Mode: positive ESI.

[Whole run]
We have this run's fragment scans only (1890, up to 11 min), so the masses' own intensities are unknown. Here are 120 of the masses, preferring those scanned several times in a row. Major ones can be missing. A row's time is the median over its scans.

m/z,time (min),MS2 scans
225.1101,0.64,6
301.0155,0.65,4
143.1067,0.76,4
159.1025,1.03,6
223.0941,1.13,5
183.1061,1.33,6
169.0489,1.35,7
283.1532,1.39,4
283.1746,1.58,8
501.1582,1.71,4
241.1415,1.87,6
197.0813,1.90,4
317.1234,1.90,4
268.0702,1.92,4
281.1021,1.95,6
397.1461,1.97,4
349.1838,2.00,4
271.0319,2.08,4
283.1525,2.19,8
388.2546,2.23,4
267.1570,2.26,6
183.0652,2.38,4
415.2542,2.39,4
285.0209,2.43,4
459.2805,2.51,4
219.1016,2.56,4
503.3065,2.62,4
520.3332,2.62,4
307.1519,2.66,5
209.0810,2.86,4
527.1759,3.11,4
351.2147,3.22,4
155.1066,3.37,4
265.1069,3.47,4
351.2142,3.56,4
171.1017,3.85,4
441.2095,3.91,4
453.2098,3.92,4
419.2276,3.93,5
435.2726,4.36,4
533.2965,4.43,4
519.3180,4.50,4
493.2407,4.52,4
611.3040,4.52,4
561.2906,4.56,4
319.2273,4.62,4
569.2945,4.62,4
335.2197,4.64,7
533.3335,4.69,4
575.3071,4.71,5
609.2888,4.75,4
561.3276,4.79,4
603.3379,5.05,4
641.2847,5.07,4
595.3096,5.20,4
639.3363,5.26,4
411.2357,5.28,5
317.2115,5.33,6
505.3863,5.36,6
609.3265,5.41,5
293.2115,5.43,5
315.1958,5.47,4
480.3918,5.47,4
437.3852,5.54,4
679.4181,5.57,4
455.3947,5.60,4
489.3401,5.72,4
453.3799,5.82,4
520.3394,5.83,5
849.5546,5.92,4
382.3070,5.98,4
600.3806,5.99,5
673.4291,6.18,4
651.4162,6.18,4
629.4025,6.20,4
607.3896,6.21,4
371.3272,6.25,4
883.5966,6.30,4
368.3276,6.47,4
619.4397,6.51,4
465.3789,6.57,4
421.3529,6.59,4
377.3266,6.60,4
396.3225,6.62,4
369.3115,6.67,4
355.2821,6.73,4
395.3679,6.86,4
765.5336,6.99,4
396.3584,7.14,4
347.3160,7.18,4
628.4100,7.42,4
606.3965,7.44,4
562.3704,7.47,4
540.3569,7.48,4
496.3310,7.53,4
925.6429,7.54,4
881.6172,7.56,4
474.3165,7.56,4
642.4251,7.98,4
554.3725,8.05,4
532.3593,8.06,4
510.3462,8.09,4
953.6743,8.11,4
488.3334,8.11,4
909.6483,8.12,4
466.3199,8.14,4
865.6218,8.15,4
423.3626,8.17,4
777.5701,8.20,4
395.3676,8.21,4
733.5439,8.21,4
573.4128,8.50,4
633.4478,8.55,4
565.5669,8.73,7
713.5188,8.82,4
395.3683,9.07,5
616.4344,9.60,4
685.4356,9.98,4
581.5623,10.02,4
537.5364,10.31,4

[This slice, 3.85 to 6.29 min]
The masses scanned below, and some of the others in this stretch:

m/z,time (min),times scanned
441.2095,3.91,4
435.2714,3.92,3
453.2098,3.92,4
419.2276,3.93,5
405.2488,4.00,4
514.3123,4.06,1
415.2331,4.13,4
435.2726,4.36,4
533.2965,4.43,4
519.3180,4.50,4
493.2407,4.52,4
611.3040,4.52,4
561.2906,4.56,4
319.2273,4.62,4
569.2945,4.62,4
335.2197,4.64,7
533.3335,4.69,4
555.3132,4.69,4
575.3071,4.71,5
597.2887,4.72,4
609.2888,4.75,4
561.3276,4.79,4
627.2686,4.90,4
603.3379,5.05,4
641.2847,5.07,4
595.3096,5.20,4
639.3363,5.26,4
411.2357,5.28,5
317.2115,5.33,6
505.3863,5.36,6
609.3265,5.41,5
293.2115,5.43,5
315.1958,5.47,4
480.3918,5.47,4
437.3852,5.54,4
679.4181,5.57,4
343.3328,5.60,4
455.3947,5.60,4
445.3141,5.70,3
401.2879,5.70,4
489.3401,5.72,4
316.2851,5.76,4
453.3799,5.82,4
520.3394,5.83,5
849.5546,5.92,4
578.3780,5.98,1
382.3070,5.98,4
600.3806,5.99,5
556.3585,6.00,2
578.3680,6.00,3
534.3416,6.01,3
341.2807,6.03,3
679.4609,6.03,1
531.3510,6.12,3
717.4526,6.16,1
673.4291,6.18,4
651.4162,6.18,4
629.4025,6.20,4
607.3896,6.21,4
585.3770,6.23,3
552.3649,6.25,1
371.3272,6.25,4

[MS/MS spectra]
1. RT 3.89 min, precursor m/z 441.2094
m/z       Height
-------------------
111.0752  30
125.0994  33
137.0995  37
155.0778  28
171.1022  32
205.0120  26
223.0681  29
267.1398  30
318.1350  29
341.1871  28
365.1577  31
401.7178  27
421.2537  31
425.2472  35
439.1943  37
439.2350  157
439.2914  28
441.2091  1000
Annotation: Best ion formula, uncertain: C20H34NaO9+. Another ion of the same compound would help confirm this.

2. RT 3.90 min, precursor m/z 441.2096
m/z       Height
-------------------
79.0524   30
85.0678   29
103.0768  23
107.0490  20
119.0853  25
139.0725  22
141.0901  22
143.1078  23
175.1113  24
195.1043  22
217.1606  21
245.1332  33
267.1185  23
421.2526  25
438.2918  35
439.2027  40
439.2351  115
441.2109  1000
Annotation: Small ions: 119.0853 C9H11+, 107.0490 C7H7O+.

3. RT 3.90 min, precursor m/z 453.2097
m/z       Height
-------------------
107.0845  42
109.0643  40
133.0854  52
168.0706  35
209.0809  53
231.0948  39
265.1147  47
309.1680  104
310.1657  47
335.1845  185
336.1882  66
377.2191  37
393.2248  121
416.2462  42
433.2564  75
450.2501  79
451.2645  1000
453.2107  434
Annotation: Best ion formula, uncertain: C21H34NaO9+. Another ion of the same compound would help confirm this.

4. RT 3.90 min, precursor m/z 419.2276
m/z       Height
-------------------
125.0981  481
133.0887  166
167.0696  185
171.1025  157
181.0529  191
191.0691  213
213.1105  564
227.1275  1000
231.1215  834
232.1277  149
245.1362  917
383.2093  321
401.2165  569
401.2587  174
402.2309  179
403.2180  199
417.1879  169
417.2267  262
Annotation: Best ion formula, uncertain: C21H31N4O5+. A better scan would help confirm this. (p = 0.81).
Assigned peaks: 167.0696 = C9H11O3+ | 191.0691 = C11H11O3+ | 213.1105 = C9H15N3O3+• | 227.1275 = C12H19O4+ (loss of C9H12N4O) | 231.1215 = C11H19O5+ (loss of C10H12N4) | 401.2165 = C21H29N4O4+ (loss of H2O)

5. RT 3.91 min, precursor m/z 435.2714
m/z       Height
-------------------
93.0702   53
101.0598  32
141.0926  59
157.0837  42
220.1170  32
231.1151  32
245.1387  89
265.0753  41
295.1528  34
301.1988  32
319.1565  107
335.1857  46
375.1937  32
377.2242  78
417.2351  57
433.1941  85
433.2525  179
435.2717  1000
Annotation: Best ion formula, uncertain: C23H40NaO6+. A better scan would help confirm this.

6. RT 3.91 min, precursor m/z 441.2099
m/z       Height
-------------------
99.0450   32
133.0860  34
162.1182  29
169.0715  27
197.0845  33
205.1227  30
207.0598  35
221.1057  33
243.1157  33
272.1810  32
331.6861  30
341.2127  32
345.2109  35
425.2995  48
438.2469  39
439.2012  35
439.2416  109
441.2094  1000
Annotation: The ion is C20H34NaO9+. Another ion of the same compound would help confirm this.

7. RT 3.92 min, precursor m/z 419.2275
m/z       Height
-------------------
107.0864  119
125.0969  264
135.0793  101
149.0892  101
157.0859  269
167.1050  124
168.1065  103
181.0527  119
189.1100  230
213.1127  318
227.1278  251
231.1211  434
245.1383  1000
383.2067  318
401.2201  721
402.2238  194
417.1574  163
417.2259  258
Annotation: Best ion formula, uncertain: C21H31N4O5+. A better scan would help confirm this. (p = 0.81).
Assigned peaks: 135.0793 = C9H11O+ | 157.0859 = C8H13O3+ | 167.1050 = C8H13N3O+• | 181.0527 = C12H7NO+• | 383.2067 = C21H27N4O3+ (loss of 2 H2O)

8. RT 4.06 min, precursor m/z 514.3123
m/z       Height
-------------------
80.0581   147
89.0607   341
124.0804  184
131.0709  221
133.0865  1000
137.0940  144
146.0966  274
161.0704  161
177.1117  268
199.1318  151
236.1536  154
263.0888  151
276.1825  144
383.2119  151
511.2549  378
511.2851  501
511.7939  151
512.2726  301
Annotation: Small ions: 146.0966 C10H12N+.

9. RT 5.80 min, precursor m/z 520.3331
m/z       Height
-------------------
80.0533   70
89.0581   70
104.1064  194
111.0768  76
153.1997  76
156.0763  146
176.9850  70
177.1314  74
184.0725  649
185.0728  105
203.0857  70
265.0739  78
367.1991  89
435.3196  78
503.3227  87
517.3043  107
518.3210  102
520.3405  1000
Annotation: Small ions: 156.0763 C6H10N3O2+, 104.1064 C5H14NO+.

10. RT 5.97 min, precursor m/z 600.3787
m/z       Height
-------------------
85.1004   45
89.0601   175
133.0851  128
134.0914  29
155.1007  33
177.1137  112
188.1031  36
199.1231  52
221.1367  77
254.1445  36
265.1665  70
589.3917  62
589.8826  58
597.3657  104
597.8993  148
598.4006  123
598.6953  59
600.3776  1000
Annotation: Small ions: 89.0601 C4H9O2+, 85.1004 C6H13+.

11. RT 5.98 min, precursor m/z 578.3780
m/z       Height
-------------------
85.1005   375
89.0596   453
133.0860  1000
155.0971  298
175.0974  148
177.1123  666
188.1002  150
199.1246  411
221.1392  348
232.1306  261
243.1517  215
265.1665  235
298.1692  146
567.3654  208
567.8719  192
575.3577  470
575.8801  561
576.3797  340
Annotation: Small ions: 133.0860 C6H13O3+, 89.0596 C4H9O2+, 85.1005 C6H13+.

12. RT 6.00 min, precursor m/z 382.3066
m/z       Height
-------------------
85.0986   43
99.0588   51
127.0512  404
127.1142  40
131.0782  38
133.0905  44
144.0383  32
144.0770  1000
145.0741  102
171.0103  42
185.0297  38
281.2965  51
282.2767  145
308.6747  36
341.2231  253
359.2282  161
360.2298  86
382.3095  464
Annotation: Best ion formula, uncertain: C21H40N3O3+. A better scan would help confirm this.

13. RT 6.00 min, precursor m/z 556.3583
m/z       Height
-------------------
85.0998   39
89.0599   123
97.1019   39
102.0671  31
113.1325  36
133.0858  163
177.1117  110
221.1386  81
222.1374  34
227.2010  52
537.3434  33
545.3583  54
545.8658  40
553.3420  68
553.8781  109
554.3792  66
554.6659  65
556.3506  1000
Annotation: Small ions: 133.0858 C6H13O3+, 113.1325 C8H17+, 89.0599 C4H9O2+.

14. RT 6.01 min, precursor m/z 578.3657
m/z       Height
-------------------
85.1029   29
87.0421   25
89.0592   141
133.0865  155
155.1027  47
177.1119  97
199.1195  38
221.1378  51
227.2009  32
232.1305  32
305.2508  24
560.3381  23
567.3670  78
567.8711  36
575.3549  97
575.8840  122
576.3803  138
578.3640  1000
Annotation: Small ions: 89.0592 C4H9O2+.

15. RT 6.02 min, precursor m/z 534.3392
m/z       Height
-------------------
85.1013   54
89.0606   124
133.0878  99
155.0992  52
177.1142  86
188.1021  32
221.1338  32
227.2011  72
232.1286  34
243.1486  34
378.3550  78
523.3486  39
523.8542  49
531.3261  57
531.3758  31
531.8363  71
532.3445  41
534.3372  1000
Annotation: Small ions: 85.1013 C6H13+.

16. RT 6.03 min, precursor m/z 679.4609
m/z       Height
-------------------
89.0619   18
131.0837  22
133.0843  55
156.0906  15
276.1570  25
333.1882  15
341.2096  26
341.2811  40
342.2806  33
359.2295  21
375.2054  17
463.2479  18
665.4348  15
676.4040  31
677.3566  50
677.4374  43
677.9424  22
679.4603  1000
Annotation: Best ion formula, uncertain: C33H68NaO12+. Another ion of the same compound would help confirm this.

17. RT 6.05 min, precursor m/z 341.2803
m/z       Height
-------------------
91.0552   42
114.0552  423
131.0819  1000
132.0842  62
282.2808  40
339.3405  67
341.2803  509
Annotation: Likely formula C19H36N2O3 ([M+H]+, ion C19H37N2O3+). A better scan would help confirm this. (p = 0.86).
Chance of each structure for C19H36N2O3 [M+H]+: CCCCCCCCCCCCCC(=O)NCCN1CCOC1=O (in silico), p=0.14 | none of these, p=0.86
Assigned peaks: 114.0552 = C5H8NO2+ | 131.0819 = C5H11N2O2+ | 341.2803 = C19H37N2O3+ precursor

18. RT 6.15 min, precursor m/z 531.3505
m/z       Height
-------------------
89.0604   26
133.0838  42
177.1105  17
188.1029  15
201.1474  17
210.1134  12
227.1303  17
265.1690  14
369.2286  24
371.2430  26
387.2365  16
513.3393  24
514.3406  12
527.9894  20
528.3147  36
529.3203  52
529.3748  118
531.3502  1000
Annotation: The ion is C26H52NaO9+. Another ion of the same compound would help confirm this.

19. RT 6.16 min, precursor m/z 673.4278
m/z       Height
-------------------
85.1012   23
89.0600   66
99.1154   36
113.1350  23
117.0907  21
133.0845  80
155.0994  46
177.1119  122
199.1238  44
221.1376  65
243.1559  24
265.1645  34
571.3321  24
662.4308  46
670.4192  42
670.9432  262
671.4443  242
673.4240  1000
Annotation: Small ions: 117.0907 C6H13O2+, 89.0600 C4H9O2+, 85.1012 C6H13+.

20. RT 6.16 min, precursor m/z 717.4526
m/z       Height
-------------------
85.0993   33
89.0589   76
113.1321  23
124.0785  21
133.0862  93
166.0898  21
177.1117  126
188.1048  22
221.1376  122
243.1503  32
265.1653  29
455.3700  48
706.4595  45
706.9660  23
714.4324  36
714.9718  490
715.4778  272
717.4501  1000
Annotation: Small ions: 133.0862 C6H13O3+, 89.0589 C4H9O2+.

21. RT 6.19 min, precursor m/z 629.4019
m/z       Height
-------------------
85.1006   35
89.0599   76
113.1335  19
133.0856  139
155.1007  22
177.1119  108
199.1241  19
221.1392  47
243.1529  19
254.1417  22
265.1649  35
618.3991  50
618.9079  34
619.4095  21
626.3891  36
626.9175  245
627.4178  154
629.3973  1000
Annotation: Small ions: 133.0856 C6H13O3+, 89.0599 C4H9O2+, 85.1006 C6H13+.

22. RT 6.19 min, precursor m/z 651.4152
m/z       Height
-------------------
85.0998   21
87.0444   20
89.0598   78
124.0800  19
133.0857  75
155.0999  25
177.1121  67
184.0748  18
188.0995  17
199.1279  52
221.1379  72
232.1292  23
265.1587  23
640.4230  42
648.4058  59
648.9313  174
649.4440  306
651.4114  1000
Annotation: Small ions: 133.0857 C6H13O3+, 89.0598 C4H9O2+, 87.0444 C4H7O2+.

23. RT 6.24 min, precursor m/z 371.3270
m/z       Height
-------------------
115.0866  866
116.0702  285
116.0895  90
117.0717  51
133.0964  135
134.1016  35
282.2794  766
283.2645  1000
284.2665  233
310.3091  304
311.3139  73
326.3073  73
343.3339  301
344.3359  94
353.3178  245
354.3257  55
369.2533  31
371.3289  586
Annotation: Small ions: 133.0964 C5H13N2O2+, 116.0702 C5H10NO2+, 115.0866 C5H11N2O+.

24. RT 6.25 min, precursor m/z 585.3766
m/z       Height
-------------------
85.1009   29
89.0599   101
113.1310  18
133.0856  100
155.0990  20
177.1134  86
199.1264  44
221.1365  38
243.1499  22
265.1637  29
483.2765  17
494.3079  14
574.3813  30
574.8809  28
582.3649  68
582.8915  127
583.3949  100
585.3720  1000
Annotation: Best ion formula, uncertain: C33H54NaO7+. A better scan would help confirm this.

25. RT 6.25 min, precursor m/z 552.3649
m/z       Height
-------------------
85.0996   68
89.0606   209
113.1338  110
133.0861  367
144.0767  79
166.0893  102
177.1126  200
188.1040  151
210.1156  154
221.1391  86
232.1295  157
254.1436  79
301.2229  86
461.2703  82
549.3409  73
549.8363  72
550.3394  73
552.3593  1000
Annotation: Small ions: 144.0767 C5H10N3O2+, 133.0861 C6H13O3+.

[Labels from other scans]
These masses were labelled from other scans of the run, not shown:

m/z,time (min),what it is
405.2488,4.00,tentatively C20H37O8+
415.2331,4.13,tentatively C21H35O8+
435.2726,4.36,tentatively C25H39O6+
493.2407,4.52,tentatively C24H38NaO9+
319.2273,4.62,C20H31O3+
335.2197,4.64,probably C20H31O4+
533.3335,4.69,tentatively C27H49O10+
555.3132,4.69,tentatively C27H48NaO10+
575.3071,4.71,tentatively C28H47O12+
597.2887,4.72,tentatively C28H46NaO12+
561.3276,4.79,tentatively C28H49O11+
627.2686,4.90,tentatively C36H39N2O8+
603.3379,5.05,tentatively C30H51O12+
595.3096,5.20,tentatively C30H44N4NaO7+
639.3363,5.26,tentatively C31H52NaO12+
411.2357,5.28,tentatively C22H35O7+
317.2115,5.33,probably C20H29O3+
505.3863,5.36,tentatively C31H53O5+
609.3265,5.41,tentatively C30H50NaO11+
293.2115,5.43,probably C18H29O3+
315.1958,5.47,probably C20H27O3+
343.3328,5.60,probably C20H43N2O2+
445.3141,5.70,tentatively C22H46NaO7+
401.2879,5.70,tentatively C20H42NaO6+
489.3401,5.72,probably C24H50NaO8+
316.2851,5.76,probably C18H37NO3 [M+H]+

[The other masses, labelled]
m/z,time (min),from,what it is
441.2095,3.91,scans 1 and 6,tentatively C20H34NaO9+
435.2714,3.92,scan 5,tentatively C23H40NaO6+
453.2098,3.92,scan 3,tentatively C21H34NaO9+
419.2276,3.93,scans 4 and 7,tentatively C21H31N4O5+
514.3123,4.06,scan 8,unknown
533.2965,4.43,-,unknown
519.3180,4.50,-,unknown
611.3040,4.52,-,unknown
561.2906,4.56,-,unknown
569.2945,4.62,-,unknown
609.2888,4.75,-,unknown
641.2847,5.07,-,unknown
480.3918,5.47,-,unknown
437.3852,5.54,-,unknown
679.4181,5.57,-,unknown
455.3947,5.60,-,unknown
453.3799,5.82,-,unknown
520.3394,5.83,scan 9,unknown
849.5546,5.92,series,"likely a PEG-type polymer or detergent, one of a series with steps of C2H4O"
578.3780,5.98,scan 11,unknown
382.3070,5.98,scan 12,tentatively C21H40N3O3+
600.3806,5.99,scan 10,unknown
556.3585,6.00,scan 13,unknown
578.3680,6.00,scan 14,unknown
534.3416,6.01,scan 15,unknown
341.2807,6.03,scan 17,probably C19H36N2O3 [M+H]+
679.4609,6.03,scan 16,tentatively C33H68NaO12+
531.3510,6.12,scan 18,"probably C26H52NaO9+, in a PEG-type series, so probably a contaminant"
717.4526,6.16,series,"likely a PEG-type polymer or detergent, one of a series with steps of C2H4O"
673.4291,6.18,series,"likely a PEG-type polymer or detergent, one of a series with steps of C2H4O"
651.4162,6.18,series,"likely a PEG-type polymer or detergent, one of a series with steps of C2H4O"
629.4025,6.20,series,"likely a PEG-type polymer or detergent, one of a series with steps of C2H4O"
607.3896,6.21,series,"likely a PEG-type polymer or detergent, one of a series with steps of C2H4O"
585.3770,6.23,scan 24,"tentatively C33H54NaO7+, in a PEG-type series, so probably a contaminant"
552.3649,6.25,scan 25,unknown
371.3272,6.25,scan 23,unknown